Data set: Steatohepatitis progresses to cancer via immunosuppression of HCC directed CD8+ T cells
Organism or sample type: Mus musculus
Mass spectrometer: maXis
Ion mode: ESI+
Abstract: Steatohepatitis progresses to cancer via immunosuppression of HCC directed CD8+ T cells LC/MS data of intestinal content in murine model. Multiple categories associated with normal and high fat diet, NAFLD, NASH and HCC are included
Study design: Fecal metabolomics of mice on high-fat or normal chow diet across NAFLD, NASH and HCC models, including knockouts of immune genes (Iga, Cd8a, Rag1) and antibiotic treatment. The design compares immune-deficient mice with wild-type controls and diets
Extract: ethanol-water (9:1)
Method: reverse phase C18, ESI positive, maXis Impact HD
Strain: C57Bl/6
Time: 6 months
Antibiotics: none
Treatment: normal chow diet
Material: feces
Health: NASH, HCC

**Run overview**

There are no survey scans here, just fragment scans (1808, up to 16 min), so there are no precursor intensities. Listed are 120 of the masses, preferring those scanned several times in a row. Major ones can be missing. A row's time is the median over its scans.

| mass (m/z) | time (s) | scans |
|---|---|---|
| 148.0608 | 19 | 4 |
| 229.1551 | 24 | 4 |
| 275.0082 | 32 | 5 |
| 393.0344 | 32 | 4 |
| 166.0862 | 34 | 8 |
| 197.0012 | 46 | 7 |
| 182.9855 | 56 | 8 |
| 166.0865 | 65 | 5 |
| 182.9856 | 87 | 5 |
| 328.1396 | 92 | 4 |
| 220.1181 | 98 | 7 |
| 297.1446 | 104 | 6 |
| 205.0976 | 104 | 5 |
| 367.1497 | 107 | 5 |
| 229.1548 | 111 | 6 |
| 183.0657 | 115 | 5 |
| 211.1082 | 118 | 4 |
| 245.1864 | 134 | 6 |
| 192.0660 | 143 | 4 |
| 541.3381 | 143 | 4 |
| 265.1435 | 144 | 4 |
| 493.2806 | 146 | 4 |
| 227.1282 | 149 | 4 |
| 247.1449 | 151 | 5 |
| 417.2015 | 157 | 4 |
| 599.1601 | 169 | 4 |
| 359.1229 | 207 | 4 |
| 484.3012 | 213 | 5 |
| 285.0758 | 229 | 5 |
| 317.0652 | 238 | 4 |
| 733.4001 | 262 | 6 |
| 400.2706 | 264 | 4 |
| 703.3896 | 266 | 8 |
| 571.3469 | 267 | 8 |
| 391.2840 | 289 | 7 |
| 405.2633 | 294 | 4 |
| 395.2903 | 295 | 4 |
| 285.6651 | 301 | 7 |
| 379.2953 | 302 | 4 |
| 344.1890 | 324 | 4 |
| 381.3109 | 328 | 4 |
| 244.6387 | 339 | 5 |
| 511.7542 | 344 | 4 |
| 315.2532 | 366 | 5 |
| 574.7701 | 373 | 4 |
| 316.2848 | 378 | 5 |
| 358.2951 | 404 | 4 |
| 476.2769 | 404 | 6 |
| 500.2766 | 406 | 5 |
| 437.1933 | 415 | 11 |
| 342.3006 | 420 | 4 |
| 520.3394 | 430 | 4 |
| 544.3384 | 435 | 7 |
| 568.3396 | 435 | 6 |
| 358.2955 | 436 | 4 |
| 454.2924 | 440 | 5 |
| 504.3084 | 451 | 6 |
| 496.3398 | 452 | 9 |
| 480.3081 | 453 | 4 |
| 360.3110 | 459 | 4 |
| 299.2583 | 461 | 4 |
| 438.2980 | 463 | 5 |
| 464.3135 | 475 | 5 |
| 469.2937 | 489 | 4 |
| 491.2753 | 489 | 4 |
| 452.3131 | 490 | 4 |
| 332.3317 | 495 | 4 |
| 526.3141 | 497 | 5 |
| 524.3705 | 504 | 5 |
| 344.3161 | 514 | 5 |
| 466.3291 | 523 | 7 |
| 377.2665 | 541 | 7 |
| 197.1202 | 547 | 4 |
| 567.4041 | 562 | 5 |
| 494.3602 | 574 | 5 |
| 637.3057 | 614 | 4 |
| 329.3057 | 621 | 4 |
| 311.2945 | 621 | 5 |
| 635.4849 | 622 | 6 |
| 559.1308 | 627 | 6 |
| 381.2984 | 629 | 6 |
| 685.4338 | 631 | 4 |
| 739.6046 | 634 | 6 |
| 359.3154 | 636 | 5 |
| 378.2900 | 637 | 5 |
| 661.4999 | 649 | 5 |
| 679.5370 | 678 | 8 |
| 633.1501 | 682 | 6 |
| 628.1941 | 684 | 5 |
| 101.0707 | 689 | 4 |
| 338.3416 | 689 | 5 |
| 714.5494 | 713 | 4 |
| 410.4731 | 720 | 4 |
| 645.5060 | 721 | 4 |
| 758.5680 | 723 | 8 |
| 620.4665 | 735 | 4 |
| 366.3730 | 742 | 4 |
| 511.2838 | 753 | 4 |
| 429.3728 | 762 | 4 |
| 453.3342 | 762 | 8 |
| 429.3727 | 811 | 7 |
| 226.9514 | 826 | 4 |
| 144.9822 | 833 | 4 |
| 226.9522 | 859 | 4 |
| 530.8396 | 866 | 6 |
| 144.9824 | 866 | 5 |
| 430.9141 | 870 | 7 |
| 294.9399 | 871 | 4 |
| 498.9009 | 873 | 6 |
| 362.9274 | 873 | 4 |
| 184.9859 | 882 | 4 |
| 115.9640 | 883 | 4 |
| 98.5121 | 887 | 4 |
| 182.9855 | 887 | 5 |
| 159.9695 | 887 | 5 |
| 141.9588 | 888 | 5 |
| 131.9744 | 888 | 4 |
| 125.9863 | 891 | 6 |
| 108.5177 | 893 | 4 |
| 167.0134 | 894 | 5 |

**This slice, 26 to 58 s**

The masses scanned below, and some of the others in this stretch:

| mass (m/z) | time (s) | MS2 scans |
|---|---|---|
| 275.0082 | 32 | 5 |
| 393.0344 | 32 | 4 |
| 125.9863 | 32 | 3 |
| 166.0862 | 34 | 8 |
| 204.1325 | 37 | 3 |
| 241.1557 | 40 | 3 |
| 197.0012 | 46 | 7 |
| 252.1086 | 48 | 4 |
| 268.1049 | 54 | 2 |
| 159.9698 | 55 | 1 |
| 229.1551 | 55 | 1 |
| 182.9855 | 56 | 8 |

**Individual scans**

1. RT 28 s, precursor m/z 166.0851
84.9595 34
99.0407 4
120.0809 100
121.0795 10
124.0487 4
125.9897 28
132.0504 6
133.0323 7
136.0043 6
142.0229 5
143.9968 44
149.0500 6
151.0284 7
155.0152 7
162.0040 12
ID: [M+H]+ of C9H11NO2; best candidate, uncertain: Phenylalanine, NC(Cc1ccccc1)C(=O)O.

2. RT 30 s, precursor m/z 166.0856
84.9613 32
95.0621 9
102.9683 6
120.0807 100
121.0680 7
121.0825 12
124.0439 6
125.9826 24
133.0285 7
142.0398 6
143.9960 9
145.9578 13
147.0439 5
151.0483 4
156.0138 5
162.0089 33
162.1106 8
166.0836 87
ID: Losses from the precursor: CH2O2 to 120.0807. Low-mass fragments fit 95.0621 C5H7N2+. Formula: undetermined. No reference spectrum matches.

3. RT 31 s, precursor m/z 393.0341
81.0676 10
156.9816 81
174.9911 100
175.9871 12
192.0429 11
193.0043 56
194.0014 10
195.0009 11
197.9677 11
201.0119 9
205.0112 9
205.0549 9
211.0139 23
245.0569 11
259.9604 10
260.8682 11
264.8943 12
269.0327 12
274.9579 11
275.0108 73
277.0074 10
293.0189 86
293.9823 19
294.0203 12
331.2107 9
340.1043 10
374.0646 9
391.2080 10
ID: Formula candidates: C11H13N4O10S+ 0.15. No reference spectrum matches.

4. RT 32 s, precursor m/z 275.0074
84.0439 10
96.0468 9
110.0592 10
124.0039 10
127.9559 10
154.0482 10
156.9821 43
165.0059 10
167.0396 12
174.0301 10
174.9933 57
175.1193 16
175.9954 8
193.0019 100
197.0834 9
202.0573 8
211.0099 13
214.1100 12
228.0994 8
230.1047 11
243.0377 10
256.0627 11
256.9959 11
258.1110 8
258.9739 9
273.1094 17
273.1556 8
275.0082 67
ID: Losses from the precursor: H2O to 256.9959. Formula candidates: C7H7N4O6S+ 0.23. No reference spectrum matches.

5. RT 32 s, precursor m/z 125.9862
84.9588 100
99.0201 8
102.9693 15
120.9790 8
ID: Probably not a sample metabolite as such: calcium adduct ion, CaC3H4NO2+. Confidence 0.65.

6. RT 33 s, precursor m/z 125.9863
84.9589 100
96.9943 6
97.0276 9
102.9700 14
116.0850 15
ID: Best ion formula, uncertain: C3H6Cl2N+. A better scan would help confirm this. Confidence 0.82.
Assigned peaks: 84.9589 CH3Cl2+ (loss of C2H3N)

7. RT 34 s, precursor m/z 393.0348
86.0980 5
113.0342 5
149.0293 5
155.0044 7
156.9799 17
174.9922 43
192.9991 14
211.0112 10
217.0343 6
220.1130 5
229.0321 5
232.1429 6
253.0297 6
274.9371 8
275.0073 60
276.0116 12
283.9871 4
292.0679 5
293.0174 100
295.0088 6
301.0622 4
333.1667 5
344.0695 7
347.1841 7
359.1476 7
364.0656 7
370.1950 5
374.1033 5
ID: Likely metal adduct ion. Confidence 0.52.

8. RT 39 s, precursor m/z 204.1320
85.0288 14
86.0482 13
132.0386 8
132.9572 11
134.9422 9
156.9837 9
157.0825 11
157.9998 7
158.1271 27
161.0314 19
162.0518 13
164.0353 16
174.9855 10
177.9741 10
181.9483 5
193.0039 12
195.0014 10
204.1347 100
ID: Best ion formula, uncertain: C8H18N3O3+. A better scan would help confirm this.

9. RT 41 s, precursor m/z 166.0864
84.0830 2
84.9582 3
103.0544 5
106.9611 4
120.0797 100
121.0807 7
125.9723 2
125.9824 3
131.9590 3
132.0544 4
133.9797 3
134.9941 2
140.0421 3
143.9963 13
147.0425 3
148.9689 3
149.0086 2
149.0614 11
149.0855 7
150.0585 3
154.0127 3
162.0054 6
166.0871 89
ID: Phenylalanine, NC(Cc1ccccc1)C(=O)O; C9H11NO2, [M+H]+. No standard was run. Confidence 0.92. Class: Carboxylic acids and derivatives. A better scan would help confirm this.
Candidates for C9H11NO2 [M+H]+, with the chance of each: 0.92 Phenylalanine, NC(Cc1ccccc1)C(=O)O; 0.08 something else
Assigned peaks: 166.0871 precursor; 120.0797 C8H10N+ phenylalanine immonium; 103.0544 C8H7+ (loss of CH5NO2)

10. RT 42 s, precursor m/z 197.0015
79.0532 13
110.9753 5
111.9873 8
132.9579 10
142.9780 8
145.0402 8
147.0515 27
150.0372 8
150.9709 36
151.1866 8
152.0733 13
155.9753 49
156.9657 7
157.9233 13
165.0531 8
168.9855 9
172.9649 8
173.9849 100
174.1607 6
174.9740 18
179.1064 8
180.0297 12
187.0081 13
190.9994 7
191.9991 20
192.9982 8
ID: Likely inorganic or metal-containing ion. A better scan would help confirm this. Confidence 0.77.

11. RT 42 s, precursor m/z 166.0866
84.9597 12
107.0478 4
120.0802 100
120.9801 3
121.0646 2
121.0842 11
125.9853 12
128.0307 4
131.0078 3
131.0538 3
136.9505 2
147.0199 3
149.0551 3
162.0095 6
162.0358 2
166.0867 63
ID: Phenylalanine, NC(Cc1ccccc1)C(=O)O; C9H11NO2, [M+H]+. No standard was run. Confidence 0.92. Class: Carboxylic acids and derivatives. A better scan would help confirm this.
Candidates for C9H11NO2 [M+H]+, with the chance of each: 0.92 Phenylalanine, NC(Cc1ccccc1)C(=O)O; 0.08 something else
Assigned peaks: 166.0867 precursor; 120.0802 C8H10N+ phenylalanine immonium; 107.0478 C7H7O+ (loss of C2H5NO)

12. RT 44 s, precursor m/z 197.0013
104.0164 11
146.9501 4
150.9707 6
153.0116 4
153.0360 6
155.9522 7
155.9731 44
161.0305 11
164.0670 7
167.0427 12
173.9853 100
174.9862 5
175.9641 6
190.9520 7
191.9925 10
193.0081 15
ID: Likely inorganic or metal-containing ion. Confidence 0.80.

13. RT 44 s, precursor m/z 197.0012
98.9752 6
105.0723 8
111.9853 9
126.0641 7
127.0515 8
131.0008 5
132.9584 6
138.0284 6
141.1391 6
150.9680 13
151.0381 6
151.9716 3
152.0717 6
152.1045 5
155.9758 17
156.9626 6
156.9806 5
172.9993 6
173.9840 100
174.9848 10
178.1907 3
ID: Likely inorganic or metal-containing ion. Confidence 0.80.

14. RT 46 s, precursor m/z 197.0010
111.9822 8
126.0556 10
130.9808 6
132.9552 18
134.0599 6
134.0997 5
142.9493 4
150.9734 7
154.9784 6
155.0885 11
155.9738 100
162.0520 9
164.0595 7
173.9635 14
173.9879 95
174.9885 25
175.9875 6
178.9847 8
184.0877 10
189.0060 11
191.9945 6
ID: Likely inorganic or metal-containing ion. Confidence 0.80.

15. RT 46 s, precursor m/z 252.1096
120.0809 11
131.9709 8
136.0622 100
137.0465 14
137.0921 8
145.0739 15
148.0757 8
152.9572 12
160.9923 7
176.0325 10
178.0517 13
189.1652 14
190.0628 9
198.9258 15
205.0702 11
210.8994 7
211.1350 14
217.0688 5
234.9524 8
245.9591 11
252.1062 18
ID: [M+H]+ of C10H13N5O3; a weak lead is cordycepin, Nc1ncnc2c1ncn2C1OC(CO)CC1O or something close to it. Confidence 0.55.
Candidates for C10H13N5O3 [M+H]+, with the chance of each: 0.39 cordycepin, Nc1ncnc2c1ncn2C1OC(CO)CC1O; 0.61 something else
Assigned peaks: 252.1062 precursor; 205.0702 C9H9N4O2+ (loss of CH5NO); 190.0628 C9H8N3O2+ (loss of CH6N2O); 137.0465 C5H5N4O+ (loss of C5H9NO2); 136.0622 C5H6N5+ (loss of C5H8O3); 120.0809 C8H10N+ (loss of C2H4N4O3)

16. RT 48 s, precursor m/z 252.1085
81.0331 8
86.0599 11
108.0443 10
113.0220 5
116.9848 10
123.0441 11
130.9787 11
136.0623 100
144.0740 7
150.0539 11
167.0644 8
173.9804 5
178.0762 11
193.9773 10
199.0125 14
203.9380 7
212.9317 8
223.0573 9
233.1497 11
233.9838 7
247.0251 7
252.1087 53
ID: Likely formula C10H13N5O3 ([M+H]+, ion C10H14N5O3+). A better scan would help confirm this. Confidence 0.88.
Candidates for C10H13N5O3 [M+H]+, with the chance of each: 0.23 cordycepin, Nc1ncnc2c1ncn2C1OC(CO)CC1O; 0.07 5'-deoxyadenosine, CC1OC(n2cnc3c(N)ncnc32)C(O)C1O; 0.04 Oxetanocin A, Nc1ncnc2c1ncn2C1OC(CO)C1CO; 0.66 something else
Assigned peaks: 252.1087 precursor; 150.0539 C8H8NO2+ (loss of C2H6N4O); 136.0623 C5H6N5+ (loss of C5H8O3); 123.0441 C7H7O2+ (loss of C3H7N5O); 108.0443 C6H6NO+ (loss of C4H8N4O2); 86.0599 C4H8NO+ (loss of C6H6N4O2); 81.0331 C5H5O+ (loss of C5H9N5O2)

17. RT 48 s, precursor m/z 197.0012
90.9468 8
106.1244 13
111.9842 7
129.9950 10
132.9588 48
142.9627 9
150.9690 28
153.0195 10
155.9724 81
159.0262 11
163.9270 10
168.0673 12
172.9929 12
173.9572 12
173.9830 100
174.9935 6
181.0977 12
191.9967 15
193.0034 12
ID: Likely inorganic or metal-containing ion. Confidence 0.80.

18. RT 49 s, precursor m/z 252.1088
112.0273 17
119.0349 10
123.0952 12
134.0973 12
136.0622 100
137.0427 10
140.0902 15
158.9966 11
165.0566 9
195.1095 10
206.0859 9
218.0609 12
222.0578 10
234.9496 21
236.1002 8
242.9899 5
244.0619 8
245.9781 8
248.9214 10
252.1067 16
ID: Likely formula C10H13N5O3 ([M+H]+, ion C10H14N5O3+). Confidence 0.90.
Candidates for C10H13N5O3 [M+H]+, with the chance of each: 0.18 cordycepin, Nc1ncnc2c1ncn2C1OC(CO)CC1O; 0.04 Oxetanocin A, Nc1ncnc2c1ncn2C1OC(CO)C1CO; 0.03 5'-deoxyadenosine, CC1OC(n2cnc3c(N)ncnc32)C(O)C1O; 0.75 something else
Assigned peaks: 252.1067 precursor; 136.0622 C5H6N5+ (loss of C5H8O3); 119.0349 C5H3N4+ (loss of C5H11NO3)

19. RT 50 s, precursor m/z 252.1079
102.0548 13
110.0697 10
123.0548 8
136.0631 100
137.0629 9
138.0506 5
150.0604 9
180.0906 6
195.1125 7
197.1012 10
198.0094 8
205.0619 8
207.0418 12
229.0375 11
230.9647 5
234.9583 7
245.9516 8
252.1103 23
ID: Likely formula C10H13N5O3 ([M+H]+, ion C10H14N5O3+). A better scan would help confirm this. Confidence 0.86.
Candidates for C10H13N5O3 [M+H]+, with the chance of each: 0.09 cordycepin, Nc1ncnc2c1ncn2C1OC(CO)CC1O; 0.04 Oxetanocin A, Nc1ncnc2c1ncn2C1OC(CO)C1CO; 0.03 5'-deoxyadenosine, CC1OC(n2cnc3c(N)ncnc32)C(O)C1O; 0.84 something else
Assigned peaks: 252.1103 precursor; 197.1012 C8H13N4O2+ (loss of C2HNO); 123.0548 C6H7N2O+ (loss of C4H7N3O2); 110.0697 C5H8N3+ (loss of C5H6N2O3); 102.0548 C4H8NO2+ (loss of C6H6N4O)

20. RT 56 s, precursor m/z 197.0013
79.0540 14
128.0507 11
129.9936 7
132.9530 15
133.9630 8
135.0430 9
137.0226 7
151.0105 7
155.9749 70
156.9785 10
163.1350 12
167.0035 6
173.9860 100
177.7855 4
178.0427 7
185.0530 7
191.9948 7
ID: Likely inorganic or metal-containing ion. Confidence 0.80.

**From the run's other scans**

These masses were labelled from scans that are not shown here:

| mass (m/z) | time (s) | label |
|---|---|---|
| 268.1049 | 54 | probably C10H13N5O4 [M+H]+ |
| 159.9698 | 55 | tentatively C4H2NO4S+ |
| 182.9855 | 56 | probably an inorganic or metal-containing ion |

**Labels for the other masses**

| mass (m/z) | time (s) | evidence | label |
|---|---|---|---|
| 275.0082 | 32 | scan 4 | no label |
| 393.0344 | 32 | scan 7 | probably a metal adduct ion |
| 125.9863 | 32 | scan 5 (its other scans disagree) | probably a calcium adduct ion |
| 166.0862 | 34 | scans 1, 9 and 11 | likely Phenylalanine, C9H11NO2 [M+H]+ |
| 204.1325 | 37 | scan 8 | tentatively C8H18N3O3+ |
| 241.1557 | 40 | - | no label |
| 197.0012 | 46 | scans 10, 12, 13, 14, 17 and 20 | probably an inorganic or metal-containing ion |
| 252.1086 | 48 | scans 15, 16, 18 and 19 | tentatively cordycepin or an isomer, C10H13N5O3 [M+H]+ |
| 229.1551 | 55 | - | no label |